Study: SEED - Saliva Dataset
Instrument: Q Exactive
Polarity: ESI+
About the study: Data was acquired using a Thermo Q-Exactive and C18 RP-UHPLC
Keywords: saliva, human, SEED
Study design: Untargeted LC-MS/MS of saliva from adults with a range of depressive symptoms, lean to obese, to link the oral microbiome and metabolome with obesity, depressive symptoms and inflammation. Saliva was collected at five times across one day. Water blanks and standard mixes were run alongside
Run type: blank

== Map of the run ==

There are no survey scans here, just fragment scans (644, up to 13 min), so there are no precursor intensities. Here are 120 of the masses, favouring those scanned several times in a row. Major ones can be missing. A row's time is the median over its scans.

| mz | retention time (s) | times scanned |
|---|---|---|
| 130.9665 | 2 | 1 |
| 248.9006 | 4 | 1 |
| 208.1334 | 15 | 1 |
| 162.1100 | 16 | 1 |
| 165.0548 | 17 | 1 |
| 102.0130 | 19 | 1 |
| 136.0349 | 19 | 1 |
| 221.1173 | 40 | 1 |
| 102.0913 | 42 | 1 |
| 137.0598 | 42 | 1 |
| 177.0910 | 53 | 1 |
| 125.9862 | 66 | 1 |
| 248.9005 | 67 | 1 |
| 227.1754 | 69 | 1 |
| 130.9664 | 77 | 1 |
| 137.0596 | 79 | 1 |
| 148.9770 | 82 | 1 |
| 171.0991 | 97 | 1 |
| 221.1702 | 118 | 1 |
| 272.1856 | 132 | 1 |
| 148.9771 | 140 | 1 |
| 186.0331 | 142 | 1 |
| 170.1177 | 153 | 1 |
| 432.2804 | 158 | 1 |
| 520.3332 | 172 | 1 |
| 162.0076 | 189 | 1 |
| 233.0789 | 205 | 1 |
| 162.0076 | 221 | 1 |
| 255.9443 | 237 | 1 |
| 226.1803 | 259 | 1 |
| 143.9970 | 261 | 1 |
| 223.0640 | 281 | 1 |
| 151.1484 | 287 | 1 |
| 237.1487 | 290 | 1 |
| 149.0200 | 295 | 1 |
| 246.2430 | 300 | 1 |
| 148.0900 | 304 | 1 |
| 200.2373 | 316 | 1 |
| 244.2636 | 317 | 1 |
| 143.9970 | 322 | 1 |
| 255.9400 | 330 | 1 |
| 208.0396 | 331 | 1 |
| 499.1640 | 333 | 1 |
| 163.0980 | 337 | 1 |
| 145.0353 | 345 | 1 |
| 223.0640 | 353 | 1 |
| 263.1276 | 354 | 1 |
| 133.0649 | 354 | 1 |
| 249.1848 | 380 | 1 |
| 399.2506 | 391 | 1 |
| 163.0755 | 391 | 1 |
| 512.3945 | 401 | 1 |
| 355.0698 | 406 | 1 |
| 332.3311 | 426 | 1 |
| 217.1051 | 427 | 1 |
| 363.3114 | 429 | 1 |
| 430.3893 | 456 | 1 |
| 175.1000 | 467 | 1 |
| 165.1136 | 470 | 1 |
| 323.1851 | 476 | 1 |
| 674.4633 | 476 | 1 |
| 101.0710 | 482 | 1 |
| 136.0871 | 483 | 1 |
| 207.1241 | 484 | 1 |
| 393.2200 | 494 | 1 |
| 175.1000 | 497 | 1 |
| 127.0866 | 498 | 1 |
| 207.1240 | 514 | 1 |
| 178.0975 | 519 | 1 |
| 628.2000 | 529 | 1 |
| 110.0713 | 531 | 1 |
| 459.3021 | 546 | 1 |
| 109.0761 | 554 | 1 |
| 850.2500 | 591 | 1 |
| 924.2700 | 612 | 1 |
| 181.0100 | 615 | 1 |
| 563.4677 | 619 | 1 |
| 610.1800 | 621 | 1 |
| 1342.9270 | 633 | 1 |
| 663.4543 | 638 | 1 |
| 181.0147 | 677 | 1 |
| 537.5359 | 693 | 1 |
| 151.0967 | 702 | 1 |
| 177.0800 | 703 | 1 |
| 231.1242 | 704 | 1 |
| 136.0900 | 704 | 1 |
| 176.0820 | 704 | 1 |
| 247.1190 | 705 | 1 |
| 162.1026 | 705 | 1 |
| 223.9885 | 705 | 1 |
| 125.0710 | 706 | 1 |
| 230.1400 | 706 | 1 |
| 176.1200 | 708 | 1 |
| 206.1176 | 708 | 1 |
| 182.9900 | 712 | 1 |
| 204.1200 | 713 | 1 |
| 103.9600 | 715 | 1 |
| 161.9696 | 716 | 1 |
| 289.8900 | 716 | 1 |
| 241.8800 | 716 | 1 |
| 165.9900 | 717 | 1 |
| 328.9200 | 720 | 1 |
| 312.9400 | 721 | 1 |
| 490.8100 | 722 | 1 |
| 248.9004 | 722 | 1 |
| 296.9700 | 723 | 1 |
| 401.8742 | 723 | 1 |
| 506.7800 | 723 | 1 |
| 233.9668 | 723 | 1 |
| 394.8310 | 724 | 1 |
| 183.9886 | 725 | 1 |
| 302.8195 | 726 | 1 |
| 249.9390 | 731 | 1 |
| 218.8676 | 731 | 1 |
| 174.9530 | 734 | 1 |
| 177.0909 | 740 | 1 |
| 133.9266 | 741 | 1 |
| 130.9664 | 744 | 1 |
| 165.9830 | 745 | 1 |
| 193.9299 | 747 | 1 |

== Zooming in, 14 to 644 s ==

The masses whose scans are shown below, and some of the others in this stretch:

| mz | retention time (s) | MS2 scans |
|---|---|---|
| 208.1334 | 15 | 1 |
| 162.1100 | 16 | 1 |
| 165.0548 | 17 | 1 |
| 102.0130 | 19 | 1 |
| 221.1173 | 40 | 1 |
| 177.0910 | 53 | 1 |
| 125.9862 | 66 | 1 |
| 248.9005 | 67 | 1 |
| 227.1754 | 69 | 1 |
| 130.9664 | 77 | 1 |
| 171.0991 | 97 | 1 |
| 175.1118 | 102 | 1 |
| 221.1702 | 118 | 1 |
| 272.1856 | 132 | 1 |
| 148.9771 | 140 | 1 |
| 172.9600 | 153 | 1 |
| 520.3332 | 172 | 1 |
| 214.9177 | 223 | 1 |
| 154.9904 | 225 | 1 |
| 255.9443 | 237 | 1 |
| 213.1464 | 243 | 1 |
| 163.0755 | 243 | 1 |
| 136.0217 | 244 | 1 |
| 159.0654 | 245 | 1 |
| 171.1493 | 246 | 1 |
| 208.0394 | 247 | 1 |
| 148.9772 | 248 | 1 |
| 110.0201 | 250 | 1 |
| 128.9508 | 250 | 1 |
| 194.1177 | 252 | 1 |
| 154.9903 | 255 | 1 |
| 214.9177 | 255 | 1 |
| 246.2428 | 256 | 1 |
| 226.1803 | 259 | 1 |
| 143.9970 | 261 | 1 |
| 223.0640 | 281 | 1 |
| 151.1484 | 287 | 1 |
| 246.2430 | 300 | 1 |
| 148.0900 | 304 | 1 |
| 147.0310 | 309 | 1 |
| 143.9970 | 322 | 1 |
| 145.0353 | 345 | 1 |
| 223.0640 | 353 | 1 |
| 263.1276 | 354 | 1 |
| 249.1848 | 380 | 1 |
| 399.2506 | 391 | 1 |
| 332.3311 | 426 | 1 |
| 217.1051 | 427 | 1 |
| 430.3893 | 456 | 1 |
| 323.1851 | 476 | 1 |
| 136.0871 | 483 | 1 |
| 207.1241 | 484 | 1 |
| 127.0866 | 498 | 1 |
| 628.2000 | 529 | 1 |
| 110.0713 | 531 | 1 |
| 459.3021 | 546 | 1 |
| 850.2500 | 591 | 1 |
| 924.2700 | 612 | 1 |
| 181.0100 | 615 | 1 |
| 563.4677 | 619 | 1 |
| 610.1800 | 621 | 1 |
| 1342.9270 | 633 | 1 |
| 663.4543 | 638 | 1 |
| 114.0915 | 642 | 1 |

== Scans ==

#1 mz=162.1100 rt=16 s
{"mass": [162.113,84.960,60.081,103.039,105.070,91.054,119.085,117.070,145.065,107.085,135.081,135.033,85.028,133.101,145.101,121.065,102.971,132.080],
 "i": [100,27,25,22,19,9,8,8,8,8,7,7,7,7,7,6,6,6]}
Formula: undetermined. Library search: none.

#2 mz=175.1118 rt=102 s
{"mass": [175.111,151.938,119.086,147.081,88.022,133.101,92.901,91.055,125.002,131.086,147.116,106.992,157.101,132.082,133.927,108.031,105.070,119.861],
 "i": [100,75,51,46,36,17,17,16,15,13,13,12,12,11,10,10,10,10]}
Ion formula C12H15O+; adduct and structure open.

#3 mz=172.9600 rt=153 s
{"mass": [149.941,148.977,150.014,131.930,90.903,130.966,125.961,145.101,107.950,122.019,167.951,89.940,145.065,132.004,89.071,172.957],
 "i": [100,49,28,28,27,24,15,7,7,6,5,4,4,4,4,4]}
Likely inorganic or metal-containing ion. (p = 0.80)

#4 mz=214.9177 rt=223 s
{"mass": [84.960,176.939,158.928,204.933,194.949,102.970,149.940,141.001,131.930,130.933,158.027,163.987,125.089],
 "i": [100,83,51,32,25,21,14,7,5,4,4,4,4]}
Likely inorganic or metal-containing ion. (p = 0.80)

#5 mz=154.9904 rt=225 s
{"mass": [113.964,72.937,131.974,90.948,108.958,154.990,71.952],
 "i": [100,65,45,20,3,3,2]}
Likely inorganic or metal-containing ion. (p = 0.80)

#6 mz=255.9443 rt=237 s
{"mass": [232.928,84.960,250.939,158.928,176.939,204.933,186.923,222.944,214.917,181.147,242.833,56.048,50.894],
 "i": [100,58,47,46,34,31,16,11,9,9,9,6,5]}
Likely inorganic or metal-containing ion. (p = 0.80)

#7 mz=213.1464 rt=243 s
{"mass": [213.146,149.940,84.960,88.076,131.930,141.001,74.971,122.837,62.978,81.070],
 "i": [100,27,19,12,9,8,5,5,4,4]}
Best ion formula, uncertain: C10H22NaO3+. This ion alone may not settle the call.

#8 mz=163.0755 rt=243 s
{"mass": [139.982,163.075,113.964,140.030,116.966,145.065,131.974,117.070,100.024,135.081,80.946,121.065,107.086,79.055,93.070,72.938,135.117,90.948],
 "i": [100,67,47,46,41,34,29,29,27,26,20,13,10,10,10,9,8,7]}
Best ion formula, uncertain: C10H11O2+.

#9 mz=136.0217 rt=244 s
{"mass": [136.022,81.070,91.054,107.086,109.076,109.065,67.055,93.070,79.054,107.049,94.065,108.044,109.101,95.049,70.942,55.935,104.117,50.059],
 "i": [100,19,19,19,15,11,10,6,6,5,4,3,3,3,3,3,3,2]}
Best ion formula, uncertain: C7H6NS+. This spectrum alone may not be enough to confirm it.

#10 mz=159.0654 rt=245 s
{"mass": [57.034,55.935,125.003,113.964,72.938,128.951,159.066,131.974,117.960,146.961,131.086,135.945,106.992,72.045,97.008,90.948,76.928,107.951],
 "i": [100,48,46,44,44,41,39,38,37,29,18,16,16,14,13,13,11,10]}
Ion formula C7H11O4+; adduct and structure open. This scan alone may not settle the call.

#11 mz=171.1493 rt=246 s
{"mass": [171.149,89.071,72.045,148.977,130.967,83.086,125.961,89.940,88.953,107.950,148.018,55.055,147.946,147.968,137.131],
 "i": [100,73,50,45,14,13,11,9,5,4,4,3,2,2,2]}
Tentatively 3-Cyclohexyl-1,1-dimethylurea, CN(C)C(=O)NC1CCCCC1 (C9H18N2O, [M+H]+). (p = 0.59).
Candidates for C9H18N2O [M+H]+, with the chance of each: 3-Cyclohexyl-1,1-dimethylurea, CN(C)C(=O)NC1CCCCC1, p=0.59 | something else, p=0.41
Assigned peaks: 171.149 C9H19N2O+ (precursor) | 89.071 C3H9N2O+ loss of C6H10 | 83.086 C6H11+ loss of C3H8N2O | 72.045 C3H6NO+ loss of C6H13N

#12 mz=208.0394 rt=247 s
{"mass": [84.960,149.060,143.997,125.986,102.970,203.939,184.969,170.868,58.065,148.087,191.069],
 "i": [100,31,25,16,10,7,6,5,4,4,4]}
Likely inorganic or metal-containing ion. (p = 0.80)

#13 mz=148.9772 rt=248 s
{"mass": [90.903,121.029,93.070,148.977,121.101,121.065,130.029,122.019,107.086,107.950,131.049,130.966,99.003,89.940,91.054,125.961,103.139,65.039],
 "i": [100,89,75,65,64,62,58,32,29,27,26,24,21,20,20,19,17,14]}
Precursor loses H2O to 130.966. Formula: undetermined. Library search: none.

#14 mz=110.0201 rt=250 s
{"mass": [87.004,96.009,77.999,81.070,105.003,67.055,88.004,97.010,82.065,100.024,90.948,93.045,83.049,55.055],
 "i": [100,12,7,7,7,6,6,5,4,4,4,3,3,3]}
Likely inorganic or metal-containing ion. This scan alone may not settle the call. (p = 0.89)

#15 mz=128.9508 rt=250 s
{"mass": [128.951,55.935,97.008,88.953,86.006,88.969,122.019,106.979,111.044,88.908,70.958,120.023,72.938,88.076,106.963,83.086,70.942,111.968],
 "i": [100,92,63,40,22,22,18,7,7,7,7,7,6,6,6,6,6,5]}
Likely inorganic or metal-containing ion. (p = 0.80)

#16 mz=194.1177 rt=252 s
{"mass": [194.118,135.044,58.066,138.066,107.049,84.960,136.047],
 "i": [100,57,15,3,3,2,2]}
Tentatively (4-carboxyphenyl)methyl-trimethylazanium, C[N+](C)(C)Cc1ccc(C(=O)O)cc1 (C11H16NO2, [M]+). (p = 0.57).
Candidates for C11H16NO2 [M]+, with the chance of each: (4-carboxyphenyl)methyl-trimethylazanium, C[N+](C)(C)Cc1ccc(C(=O)O)cc1, p=0.57 | (3-carboxyphenyl)methyl-trimethylazanium, C[N+](C)(C)Cc1cccc(C(=O)O)c1, p=0.06 | something else, p=0.37
Assigned peaks: 194.118 C11H16NO2+ (precursor) | 135.044 C8H7O2+ loss of C3H9N | 107.049 C7H7O+ loss of C4H9NO | 58.066 C3H8N+ loss of C8H8O2

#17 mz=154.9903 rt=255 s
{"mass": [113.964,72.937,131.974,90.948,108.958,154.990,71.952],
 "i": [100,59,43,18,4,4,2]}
Likely inorganic or metal-containing ion. (p = 0.80)

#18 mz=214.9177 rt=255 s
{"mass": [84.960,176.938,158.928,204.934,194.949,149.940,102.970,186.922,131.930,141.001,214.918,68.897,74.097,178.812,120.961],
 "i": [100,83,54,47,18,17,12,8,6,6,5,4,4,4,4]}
Likely inorganic or metal-containing ion. (p = 0.80)

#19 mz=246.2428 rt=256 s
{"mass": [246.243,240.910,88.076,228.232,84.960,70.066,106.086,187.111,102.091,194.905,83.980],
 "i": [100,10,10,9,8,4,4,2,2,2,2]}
Ion formula C14H32NO2+; adduct and structure open. (p = 0.99). Likely class: Fatty Acyls.
Assigned peaks: 246.243 C14H32NO2+ (precursor) | 228.232 C14H30NO+ loss of H2O

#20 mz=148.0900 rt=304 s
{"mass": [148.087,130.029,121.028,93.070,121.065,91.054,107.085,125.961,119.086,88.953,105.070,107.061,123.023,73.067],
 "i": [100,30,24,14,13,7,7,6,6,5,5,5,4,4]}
By mass alone: 121.065 C8H9O+, 119.086 C9H11+, 107.085 C8H11+, 105.070 C8H9+, 93.070 C7H9+, 91.054 C7H7+. Possible markers: 91.054 (benzyl or tropylium). Formula: undetermined. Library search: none.

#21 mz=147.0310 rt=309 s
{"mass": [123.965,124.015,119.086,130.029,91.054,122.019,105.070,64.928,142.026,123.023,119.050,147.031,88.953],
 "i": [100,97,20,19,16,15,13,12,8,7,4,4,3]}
Formula: undetermined. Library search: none.

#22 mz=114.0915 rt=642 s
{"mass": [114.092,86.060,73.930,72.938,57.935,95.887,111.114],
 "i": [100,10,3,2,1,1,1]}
Best ion formula, uncertain: C6H12NO+. (p = 0.84).
Candidates for C6H11NO [M+H]+, with the chance of each: 1-Ethyl-2-pyrrolidinone, CCN1CCCC1=O, p=0.16 | something else, p=0.84
Assigned peaks: 114.092 C6H12NO+ (precursor) | 86.060 C4H8NO+ loss of C2H4

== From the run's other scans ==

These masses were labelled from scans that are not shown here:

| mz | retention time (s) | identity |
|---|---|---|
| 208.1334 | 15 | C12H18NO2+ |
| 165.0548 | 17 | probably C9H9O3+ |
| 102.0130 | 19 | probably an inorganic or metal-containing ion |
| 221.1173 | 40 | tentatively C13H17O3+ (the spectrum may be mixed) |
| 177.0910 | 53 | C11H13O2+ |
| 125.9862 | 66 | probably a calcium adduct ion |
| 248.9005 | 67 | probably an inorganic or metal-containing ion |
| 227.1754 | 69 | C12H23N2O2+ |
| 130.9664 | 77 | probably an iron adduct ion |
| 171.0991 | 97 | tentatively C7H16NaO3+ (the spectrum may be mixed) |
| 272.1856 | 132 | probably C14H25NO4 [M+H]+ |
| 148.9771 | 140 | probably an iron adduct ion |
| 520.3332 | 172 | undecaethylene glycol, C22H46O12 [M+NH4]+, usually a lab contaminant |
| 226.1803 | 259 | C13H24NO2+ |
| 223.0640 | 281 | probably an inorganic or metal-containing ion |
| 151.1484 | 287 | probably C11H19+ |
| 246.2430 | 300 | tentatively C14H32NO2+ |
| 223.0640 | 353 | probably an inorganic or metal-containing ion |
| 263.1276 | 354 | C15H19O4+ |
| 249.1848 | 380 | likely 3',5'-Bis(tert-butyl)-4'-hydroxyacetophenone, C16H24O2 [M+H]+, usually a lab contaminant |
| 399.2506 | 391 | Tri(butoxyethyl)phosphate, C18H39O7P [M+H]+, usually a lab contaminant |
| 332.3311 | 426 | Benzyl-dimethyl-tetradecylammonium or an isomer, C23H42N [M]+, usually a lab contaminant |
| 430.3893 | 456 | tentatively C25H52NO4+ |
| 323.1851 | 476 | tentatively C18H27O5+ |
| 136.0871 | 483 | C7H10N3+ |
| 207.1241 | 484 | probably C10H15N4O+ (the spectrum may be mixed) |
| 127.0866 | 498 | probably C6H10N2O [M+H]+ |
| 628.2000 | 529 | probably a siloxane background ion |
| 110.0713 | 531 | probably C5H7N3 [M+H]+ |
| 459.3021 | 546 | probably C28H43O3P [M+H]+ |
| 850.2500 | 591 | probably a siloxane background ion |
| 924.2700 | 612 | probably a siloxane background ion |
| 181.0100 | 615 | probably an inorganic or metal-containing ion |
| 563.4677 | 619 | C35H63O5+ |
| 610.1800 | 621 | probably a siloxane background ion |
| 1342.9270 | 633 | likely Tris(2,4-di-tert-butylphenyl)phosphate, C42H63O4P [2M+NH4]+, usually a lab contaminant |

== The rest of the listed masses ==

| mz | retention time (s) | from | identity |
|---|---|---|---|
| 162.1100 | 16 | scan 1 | unlabelled |
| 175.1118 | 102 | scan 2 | probably C12H15O+ |
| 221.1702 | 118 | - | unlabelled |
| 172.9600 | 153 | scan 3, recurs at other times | probably an inorganic or metal-containing ion (perhaps background, or a peak's tail) |
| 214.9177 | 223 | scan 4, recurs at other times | probably an inorganic or metal-containing ion (perhaps background, or a peak's tail) |
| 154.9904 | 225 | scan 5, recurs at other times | probably an inorganic or metal-containing ion (perhaps background, or a peak's tail) |
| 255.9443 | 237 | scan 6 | probably an inorganic or metal-containing ion |
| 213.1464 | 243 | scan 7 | tentatively C10H22NaO3+ |
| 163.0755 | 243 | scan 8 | tentatively C10H11O2+ |
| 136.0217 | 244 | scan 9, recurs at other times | tentatively C7H6NS+ (perhaps background, or a peak's tail) |
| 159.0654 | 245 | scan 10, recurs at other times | probably C7H11O4+ (perhaps background, or a peak's tail) |
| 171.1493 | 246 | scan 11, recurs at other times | tentatively 3-Cyclohexyl-1,1-dimethylurea, C9H18N2O [M+H]+ (perhaps background, or a peak's tail) |
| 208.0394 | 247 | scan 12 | probably an inorganic or metal-containing ion |
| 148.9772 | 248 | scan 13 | unlabelled |
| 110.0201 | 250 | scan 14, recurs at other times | probably an inorganic or metal-containing ion (perhaps background, or a peak's tail) |
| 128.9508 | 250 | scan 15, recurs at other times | probably an inorganic or metal-containing ion (perhaps background, or a peak's tail) |
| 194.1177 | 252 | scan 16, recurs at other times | tentatively (4-carboxyphenyl)methyl-trimethylazanium, C11H16NO2 [M]+, usually a lab contaminant (perhaps background, or a peak's tail) |
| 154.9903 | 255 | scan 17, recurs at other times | probably an inorganic or metal-containing ion (perhaps background, or a peak's tail) |
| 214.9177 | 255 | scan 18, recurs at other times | probably an inorganic or metal-containing ion (perhaps background, or a peak's tail) |
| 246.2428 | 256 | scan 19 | C14H32NO2+ |
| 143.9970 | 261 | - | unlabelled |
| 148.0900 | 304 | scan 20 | unlabelled |
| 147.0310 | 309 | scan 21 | unlabelled |
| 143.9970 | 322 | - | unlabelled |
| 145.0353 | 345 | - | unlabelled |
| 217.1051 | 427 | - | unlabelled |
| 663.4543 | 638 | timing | probably [M+H]+ of the molecule that gives 1342.9270 (likely Tris(2,4-di-tert-butylphenyl)phosphate), usually a lab contaminant |
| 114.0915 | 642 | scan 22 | tentatively C6H12NO+ |

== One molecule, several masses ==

- At 633 s, 2 masses probably come from one molecule, likely Tris(2,4-di-tert-butylphenyl)phosphate (C42H63O4P), usually a lab contaminant: 1342.9270 [2M+NH4]+ and 663.4543 [M+H]+.